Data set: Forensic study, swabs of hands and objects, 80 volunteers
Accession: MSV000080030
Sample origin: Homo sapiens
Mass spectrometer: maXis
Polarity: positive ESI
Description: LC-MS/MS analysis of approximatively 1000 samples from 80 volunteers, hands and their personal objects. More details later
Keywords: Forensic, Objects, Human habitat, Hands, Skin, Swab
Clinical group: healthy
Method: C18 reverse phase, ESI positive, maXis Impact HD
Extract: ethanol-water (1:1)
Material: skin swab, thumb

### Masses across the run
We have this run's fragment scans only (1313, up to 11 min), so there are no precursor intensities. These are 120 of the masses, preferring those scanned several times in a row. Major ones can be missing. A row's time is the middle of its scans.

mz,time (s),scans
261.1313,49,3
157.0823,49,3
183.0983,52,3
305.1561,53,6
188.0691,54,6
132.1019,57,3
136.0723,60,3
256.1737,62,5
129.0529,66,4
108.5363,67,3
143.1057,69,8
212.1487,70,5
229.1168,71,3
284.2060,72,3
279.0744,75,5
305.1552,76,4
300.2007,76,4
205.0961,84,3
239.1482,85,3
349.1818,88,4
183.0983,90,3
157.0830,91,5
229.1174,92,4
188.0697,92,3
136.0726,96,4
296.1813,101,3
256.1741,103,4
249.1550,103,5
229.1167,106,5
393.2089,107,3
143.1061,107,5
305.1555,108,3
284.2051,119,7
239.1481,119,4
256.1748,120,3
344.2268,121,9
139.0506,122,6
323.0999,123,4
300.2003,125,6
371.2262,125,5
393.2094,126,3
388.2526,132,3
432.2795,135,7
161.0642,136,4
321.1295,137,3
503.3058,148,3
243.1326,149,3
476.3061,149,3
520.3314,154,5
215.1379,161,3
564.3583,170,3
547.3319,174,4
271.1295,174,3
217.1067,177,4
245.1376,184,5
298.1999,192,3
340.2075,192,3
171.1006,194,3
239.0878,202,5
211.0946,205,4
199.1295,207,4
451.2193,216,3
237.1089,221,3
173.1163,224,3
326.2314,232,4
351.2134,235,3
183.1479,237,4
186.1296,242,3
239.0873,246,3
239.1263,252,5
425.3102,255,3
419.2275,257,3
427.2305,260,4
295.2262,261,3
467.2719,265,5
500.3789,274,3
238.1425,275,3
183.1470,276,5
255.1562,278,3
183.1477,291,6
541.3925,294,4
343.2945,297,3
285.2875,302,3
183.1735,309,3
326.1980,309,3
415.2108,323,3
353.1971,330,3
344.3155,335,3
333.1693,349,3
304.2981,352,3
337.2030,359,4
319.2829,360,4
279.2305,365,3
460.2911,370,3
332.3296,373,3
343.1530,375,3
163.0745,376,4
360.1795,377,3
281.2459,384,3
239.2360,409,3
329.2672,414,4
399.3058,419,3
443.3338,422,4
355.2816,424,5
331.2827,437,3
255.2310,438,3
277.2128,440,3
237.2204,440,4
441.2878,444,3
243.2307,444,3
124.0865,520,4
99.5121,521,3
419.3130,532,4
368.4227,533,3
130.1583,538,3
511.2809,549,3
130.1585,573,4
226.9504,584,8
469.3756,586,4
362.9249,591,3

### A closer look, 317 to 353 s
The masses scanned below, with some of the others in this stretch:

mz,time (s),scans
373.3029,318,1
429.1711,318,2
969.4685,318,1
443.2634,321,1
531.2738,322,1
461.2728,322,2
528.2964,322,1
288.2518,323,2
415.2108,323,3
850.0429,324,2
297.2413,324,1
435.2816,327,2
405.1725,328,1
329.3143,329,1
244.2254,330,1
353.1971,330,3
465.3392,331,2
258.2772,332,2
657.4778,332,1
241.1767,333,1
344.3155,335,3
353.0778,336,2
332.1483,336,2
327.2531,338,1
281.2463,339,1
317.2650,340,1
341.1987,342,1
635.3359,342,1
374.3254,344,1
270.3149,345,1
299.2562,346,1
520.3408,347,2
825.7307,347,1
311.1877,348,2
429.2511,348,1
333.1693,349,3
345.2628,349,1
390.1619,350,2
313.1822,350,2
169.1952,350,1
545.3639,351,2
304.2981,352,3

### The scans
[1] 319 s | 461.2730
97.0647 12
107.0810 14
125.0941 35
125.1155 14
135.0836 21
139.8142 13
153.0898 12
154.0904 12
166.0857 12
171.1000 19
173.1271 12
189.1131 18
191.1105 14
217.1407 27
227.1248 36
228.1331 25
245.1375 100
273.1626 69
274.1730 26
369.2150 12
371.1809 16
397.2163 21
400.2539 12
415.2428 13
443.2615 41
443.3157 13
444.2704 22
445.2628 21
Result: Best ion formula, uncertain: C23H41O9+. A better scan would help confirm this. Much of the strong signal is not assigned to this ion.

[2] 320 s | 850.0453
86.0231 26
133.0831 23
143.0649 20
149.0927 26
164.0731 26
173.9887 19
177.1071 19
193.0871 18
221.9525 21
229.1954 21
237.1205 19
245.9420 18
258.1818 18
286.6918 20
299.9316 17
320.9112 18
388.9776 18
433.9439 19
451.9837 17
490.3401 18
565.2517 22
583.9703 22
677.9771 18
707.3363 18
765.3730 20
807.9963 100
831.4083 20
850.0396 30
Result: Mass differences fit C3H6 to 807.9963. Small ions: 86.0231 C3H4NO2+.

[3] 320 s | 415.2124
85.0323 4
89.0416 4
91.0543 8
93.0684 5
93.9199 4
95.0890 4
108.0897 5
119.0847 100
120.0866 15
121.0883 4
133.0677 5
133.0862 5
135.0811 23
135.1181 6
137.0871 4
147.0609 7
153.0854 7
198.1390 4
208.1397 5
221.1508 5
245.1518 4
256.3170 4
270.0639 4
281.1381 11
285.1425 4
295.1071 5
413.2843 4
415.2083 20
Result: Fragments: 281.1381 C15H21O5+, 245.1518 C16H21O2+, 135.0811 C9H11O+, 119.0847 C9H11+, 91.0543 C7H7+. Best ion formula, uncertain: C24H31O6+. (p = 0.60)

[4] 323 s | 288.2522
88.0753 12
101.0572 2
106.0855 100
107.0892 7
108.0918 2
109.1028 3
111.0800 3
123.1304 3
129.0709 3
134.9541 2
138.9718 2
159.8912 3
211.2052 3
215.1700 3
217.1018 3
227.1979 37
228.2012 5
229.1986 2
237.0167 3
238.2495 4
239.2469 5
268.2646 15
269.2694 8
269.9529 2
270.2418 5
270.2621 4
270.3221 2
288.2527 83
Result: Tentatively Lauryl diethanolamide, CCCCCCCCCCCC(=O)N(CCO)CCO or a related isomer (C16H33NO3, [M+H]+). A better scan would help confirm this. (p = 0.53)

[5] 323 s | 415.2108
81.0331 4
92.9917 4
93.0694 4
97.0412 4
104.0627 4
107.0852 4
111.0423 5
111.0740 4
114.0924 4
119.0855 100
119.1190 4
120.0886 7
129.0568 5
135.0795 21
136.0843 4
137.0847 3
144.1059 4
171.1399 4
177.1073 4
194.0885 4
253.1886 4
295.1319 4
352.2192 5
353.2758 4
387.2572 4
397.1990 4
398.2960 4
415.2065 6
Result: Peaks explained: 397.1990 C24H29O5+, 135.0795 C9H11O+, 119.0855 C9H11+, 81.0331 C5H5O+. Likely formula C24H30O6 ([M+H]+, ion C24H31O6+). (p = 0.80).
Possible structures for C24H30O6 [M+H]+ (probability):
0.18 Austinoneol, C=C1C2(C)CC3=C(C)C4(C=CC(=O)OC4(C)C)CCC3(C)C1(C(=O)OC)C(=O)C2O
0.03 Dimethyldibenzylidene sorbitol, Cc1ccc(C2OC3COC(c4ccc(C)c(C)c4)OC3C(C(O)CO)O2)cc1C
0.79 not listed

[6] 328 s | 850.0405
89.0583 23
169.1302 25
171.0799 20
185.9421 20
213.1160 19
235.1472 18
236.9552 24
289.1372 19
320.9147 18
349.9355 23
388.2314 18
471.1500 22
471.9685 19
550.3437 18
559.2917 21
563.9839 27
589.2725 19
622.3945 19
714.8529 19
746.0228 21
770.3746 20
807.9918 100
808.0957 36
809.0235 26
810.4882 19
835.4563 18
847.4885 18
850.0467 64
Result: Mass differences fit C3H6 to 807.9918. Small ions: 89.0583 C4H9O2+.

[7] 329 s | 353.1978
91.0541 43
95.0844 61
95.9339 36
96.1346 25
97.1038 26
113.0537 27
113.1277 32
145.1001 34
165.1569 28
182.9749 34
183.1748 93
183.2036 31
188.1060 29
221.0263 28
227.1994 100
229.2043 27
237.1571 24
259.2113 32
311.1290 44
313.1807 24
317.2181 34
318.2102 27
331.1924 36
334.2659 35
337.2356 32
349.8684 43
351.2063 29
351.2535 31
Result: Small ions: 145.1001 C11H13+, 91.0541 C7H7+.

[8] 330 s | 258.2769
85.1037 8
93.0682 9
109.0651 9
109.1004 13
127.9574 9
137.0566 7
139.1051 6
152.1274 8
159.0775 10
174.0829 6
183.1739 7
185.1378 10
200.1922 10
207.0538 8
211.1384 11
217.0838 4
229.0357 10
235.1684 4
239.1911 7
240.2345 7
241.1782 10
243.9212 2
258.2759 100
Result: Unknown.

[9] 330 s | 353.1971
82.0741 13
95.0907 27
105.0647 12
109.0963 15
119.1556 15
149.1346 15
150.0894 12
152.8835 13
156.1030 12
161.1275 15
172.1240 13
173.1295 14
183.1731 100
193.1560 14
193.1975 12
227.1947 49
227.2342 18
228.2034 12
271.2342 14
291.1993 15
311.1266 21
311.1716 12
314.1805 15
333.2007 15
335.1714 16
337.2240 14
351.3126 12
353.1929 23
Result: Small ions: 105.0647 C3H9N2O2+.

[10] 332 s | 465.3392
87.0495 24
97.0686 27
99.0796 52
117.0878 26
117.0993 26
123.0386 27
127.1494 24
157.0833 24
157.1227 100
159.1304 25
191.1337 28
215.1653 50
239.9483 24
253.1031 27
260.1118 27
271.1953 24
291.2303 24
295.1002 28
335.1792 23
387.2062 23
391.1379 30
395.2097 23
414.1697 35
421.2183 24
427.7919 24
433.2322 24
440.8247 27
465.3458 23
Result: Fragment formulas: 157.1227 C9H17O2+, 99.0796 C6H11O+. Best ion formula, uncertain: C24H49O8+. Much of the strong signal is not assigned to this ion.

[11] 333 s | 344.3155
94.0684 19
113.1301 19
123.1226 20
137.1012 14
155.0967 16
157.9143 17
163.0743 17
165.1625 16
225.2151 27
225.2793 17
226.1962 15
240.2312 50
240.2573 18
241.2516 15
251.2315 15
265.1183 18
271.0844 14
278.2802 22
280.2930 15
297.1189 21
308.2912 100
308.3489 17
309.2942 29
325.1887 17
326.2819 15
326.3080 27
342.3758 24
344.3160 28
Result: Fragment formulas: 241.2516 C16H33O+, 240.2312 C15H30NO+, 165.1625 C12H21+. Composition C20H42NO3+; not identified further. Much of the strong signal is not assigned to this ion.

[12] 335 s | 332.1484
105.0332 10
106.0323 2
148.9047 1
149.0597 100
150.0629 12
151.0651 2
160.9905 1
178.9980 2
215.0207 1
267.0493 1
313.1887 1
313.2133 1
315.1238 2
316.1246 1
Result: Best structure, with high confidence: Diethylene glycol dibenzoate, O=C(OCCOCCOC(=O)c1ccccc1)c1ccccc1 (C18H18O5, [M+NH4]+). (p = 0.97). Class: Benzene and substituted derivatives.
Possible structures for C18H18O5 [M+NH4]+ (probability):
0.97 Diethylene glycol dibenzoate, O=C(OCCOCCOC(=O)c1ccccc1)c1ccccc1
0.03 not listed

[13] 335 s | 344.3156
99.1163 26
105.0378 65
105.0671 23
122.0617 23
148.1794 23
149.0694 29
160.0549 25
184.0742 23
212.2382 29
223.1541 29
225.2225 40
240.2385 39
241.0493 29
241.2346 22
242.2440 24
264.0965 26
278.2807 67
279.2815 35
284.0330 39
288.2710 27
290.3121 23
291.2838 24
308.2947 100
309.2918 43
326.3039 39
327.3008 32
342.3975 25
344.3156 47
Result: Fragment formulas: 326.3039 C20H40NO2+, 308.2947 C20H38NO+, 212.2382 C14H30N+. Composition C20H42NO3+; not identified further. Much of the strong signal is not assigned to this ion.

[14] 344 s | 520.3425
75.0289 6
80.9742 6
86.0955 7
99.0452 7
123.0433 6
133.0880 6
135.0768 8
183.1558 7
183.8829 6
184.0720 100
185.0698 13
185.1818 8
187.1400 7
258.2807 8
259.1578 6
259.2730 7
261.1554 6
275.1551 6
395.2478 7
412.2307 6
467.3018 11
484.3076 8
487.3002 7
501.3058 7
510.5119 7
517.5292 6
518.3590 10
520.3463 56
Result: Small ions: 86.0955 C5H12N+.

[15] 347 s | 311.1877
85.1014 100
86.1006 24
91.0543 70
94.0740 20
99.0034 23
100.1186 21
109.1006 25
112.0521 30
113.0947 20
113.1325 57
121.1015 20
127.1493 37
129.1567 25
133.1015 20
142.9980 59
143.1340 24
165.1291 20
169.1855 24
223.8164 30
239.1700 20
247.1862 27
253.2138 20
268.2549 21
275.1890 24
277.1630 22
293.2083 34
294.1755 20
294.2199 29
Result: Fragment formulas: 121.1015 C9H13+, 113.1325 C8H17+, 113.0947 C7H13O+, 109.1006 C8H13+, 91.0543 C7H7+, 85.1014 C6H13+. Tentatively C12-ae1s (tentative), CCCCCCCCCCCCOCCOS(=O)(=O)O or a related isomer (C14H30O5S, [M+H]+).

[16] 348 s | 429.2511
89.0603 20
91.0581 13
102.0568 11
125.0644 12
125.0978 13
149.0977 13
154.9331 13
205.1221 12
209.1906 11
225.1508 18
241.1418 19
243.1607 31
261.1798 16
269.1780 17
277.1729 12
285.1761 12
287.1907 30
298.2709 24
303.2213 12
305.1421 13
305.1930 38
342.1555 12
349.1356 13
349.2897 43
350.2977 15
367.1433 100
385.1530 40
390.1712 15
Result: Small ions: 89.0603 C4H9O2+.

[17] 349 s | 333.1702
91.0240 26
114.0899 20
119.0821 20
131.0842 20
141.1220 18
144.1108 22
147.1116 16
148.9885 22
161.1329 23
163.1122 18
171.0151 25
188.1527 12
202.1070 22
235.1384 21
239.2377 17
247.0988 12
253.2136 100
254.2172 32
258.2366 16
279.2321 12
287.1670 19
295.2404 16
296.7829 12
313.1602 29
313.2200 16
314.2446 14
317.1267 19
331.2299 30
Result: Comes out with scan 15, and the two masses fit one molecule, C14H30O5S, as [M+H]+ there and [M+Na]+ here. Without that clue: Mass differences fit SO3 to 253.2136. Small ions: 163.1122 C11H15O+, 161.1329 C12H17+.

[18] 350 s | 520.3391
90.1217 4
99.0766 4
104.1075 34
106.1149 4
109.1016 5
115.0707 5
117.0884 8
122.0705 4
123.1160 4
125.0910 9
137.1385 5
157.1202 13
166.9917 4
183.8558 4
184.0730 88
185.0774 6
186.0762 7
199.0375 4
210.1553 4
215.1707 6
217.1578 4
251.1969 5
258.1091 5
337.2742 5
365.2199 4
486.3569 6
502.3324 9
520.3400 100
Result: Assigned ions: 337.2742 C21H37O3+, 184.0730 C5H15NO4P+, 104.1075 C5H14NO+. Lipid: LPC 18:2 (C26H50NO7P, [M+H]+).

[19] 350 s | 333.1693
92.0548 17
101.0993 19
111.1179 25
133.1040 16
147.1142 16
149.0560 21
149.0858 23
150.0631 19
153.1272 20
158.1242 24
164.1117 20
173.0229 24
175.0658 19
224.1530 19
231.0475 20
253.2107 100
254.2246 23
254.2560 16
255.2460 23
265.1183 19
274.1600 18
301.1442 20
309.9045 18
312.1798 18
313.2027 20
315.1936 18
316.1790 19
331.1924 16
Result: Comes out with scan 15, and the two masses fit one molecule, C14H30O5S, as [M+H]+ there and [M+Na]+ here. Without that clue: Mass differences fit CH4O to 301.1442.

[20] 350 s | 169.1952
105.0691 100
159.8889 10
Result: Best ion formula, uncertain: C12H25+. A better scan would help confirm this.

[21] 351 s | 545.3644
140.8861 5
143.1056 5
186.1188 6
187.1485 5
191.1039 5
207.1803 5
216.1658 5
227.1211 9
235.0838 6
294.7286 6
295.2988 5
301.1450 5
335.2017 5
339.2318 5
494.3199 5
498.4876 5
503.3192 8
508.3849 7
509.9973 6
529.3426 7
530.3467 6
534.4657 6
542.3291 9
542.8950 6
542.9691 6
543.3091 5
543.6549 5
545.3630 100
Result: Best ion formula, uncertain: C27H54NaO9+. Another ion of the same compound would help confirm this.

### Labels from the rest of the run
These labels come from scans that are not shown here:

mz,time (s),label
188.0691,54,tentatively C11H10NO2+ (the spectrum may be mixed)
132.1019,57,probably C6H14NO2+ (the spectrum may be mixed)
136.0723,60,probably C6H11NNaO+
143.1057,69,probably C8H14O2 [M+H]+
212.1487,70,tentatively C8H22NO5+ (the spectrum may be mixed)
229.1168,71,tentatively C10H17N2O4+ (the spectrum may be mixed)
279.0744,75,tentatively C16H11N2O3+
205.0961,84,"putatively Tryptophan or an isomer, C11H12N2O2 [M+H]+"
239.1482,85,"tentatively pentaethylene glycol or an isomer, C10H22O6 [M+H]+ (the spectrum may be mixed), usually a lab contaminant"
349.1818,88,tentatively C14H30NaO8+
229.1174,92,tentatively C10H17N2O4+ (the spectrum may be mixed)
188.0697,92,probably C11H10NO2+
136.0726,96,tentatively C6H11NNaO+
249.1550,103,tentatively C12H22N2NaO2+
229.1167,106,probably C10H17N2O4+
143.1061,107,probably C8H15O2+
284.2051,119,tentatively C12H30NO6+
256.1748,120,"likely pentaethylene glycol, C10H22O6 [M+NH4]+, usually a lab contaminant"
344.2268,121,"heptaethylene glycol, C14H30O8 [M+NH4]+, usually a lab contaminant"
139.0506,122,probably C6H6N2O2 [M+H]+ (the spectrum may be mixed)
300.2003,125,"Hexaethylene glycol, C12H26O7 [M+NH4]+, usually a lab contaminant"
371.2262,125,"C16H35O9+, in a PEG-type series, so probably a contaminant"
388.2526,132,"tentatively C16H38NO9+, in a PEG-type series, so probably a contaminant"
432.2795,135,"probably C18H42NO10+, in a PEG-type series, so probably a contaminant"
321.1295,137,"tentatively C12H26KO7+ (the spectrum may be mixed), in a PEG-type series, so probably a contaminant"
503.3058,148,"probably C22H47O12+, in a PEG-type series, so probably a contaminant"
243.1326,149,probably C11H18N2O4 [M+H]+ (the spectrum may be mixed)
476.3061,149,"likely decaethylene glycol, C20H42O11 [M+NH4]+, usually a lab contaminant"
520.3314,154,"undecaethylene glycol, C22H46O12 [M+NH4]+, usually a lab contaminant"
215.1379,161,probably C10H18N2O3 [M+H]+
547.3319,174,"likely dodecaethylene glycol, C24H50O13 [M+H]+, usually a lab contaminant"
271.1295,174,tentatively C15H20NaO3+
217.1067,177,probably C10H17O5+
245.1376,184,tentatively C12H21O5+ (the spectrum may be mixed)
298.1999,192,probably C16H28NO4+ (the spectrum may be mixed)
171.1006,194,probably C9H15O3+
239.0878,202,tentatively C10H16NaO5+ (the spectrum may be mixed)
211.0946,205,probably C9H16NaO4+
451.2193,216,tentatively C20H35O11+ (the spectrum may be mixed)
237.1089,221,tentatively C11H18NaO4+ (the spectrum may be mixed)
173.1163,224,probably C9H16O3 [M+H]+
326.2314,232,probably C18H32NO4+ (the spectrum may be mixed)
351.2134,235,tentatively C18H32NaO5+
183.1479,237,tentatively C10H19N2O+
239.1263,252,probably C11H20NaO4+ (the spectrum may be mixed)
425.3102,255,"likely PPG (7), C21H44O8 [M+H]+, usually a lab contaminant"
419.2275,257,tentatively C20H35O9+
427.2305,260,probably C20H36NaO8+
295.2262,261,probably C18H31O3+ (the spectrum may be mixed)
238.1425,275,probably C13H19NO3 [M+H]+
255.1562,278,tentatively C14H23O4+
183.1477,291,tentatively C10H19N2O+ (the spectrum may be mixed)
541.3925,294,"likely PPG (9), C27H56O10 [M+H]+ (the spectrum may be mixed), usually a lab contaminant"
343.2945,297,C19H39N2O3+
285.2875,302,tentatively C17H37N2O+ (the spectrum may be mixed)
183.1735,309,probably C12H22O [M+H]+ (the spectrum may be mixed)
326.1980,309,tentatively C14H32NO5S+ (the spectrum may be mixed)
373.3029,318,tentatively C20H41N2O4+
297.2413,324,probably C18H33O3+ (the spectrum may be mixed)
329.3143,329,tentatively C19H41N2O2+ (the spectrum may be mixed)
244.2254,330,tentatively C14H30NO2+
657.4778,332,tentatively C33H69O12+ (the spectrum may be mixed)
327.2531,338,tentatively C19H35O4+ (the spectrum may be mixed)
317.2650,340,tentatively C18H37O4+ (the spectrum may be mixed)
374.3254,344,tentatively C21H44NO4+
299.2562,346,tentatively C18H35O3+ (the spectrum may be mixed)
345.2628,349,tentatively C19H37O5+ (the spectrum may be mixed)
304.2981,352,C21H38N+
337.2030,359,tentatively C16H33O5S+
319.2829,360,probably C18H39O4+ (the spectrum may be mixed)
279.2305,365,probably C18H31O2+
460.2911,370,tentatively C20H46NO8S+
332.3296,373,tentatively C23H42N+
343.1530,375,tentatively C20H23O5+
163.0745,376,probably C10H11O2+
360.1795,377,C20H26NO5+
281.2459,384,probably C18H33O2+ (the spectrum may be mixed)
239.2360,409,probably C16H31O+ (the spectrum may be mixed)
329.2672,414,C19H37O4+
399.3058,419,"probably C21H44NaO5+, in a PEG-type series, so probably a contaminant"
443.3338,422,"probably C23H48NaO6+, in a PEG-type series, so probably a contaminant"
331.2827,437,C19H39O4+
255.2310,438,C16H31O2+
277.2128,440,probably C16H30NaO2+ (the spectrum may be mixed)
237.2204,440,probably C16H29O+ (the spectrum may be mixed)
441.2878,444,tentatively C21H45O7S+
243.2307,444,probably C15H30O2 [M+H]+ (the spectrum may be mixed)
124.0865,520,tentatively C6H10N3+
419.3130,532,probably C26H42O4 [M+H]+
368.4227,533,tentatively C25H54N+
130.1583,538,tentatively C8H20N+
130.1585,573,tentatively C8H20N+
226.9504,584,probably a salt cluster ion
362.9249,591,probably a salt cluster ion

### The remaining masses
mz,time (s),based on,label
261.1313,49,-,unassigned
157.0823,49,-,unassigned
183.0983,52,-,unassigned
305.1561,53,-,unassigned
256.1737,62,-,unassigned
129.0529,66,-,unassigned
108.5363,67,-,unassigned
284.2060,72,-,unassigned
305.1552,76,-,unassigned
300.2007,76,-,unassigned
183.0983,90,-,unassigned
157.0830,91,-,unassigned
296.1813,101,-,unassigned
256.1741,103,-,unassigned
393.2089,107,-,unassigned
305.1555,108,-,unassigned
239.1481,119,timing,"probably [M+H]+ of the molecule that gives 256.1748 (likely pentaethylene glycol), usually a lab contaminant"
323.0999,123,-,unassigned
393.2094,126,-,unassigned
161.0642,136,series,"probably a PEG-type polymer or detergent, in a series 44.026 Da apart in neutral mass"
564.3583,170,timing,"probably [M+NH4]+ of the molecule that gives 547.3319 (likely dodecaethylene glycol), usually a lab contaminant"
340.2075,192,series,"probably a PEG-type polymer or detergent, in a series 44.026 Da apart in neutral mass"
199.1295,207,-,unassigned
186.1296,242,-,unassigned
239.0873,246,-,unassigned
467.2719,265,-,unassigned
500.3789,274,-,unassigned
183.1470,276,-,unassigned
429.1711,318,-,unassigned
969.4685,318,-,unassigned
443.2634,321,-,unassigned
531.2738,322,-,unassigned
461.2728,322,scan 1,tentatively C23H41O9+ (the spectrum may be mixed)
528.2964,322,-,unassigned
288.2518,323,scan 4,"tentatively Lauryl diethanolamide or an isomer, C16H33NO3 [M+H]+, usually a lab contaminant"
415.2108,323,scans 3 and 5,probably C24H30O6 [M+H]+
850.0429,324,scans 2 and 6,unassigned
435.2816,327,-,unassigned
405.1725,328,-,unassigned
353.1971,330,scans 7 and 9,unassigned
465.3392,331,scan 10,tentatively C24H49O8+ (the spectrum may be mixed)
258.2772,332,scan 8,unassigned
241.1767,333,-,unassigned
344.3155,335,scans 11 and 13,probably C20H42NO3+ (the spectrum may be mixed)
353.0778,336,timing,"probably [M+K]+ of the molecule that gives 332.1483 (Diethylene glycol dibenzoate), usually a lab contaminant"
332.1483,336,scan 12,"Diethylene glycol dibenzoate, C18H18O5 [M+NH4]+, usually a lab contaminant"
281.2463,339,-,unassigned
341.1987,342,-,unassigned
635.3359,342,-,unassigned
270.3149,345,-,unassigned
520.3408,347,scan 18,"LPC 18:2, C26H50NO7P [M+H]+"
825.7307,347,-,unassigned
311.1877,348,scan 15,"tentatively C12-ae1s (tentative) or an isomer, C14H30O5S [M+H]+, usually a lab contaminant"
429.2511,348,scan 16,unassigned
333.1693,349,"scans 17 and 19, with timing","probably [M+Na]+ of the molecule that gives 311.1877 (tentatively C12-ae1s (tentative) or an isomer), usually a lab contaminant"
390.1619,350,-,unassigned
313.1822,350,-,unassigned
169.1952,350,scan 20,tentatively C12H25+
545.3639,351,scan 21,tentatively C27H54NaO9+
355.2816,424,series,"probably a PEG-type polymer or detergent, in a series 44.026 Da apart in neutral mass"
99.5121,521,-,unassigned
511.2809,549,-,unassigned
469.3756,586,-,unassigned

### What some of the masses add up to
- At 120 s, 2 masses probably come from one molecule, likely pentaethylene glycol (C10H22O6), usually a lab contaminant: 256.1748 [M+NH4]+ and 239.1481 [M+H]+.
- At 174 s, 2 masses probably come from one molecule, likely dodecaethylene glycol (C24H50O13), usually a lab contaminant: 547.3319 [M+H]+ and 564.3583 [M+NH4]+.
- At 336 s, 2 masses probably come from one molecule, Diethylene glycol dibenzoate (C18H18O5), usually a lab contaminant: 332.1483 [M+NH4]+ and 353.0778 [M+K]+.
- At 348 s, 2 masses probably come from one molecule, tentatively C12-ae1s (tentative) or an isomer (C14H30O5S), usually a lab contaminant: 311.1877 [M+H]+ and 333.1693 [M+Na]+.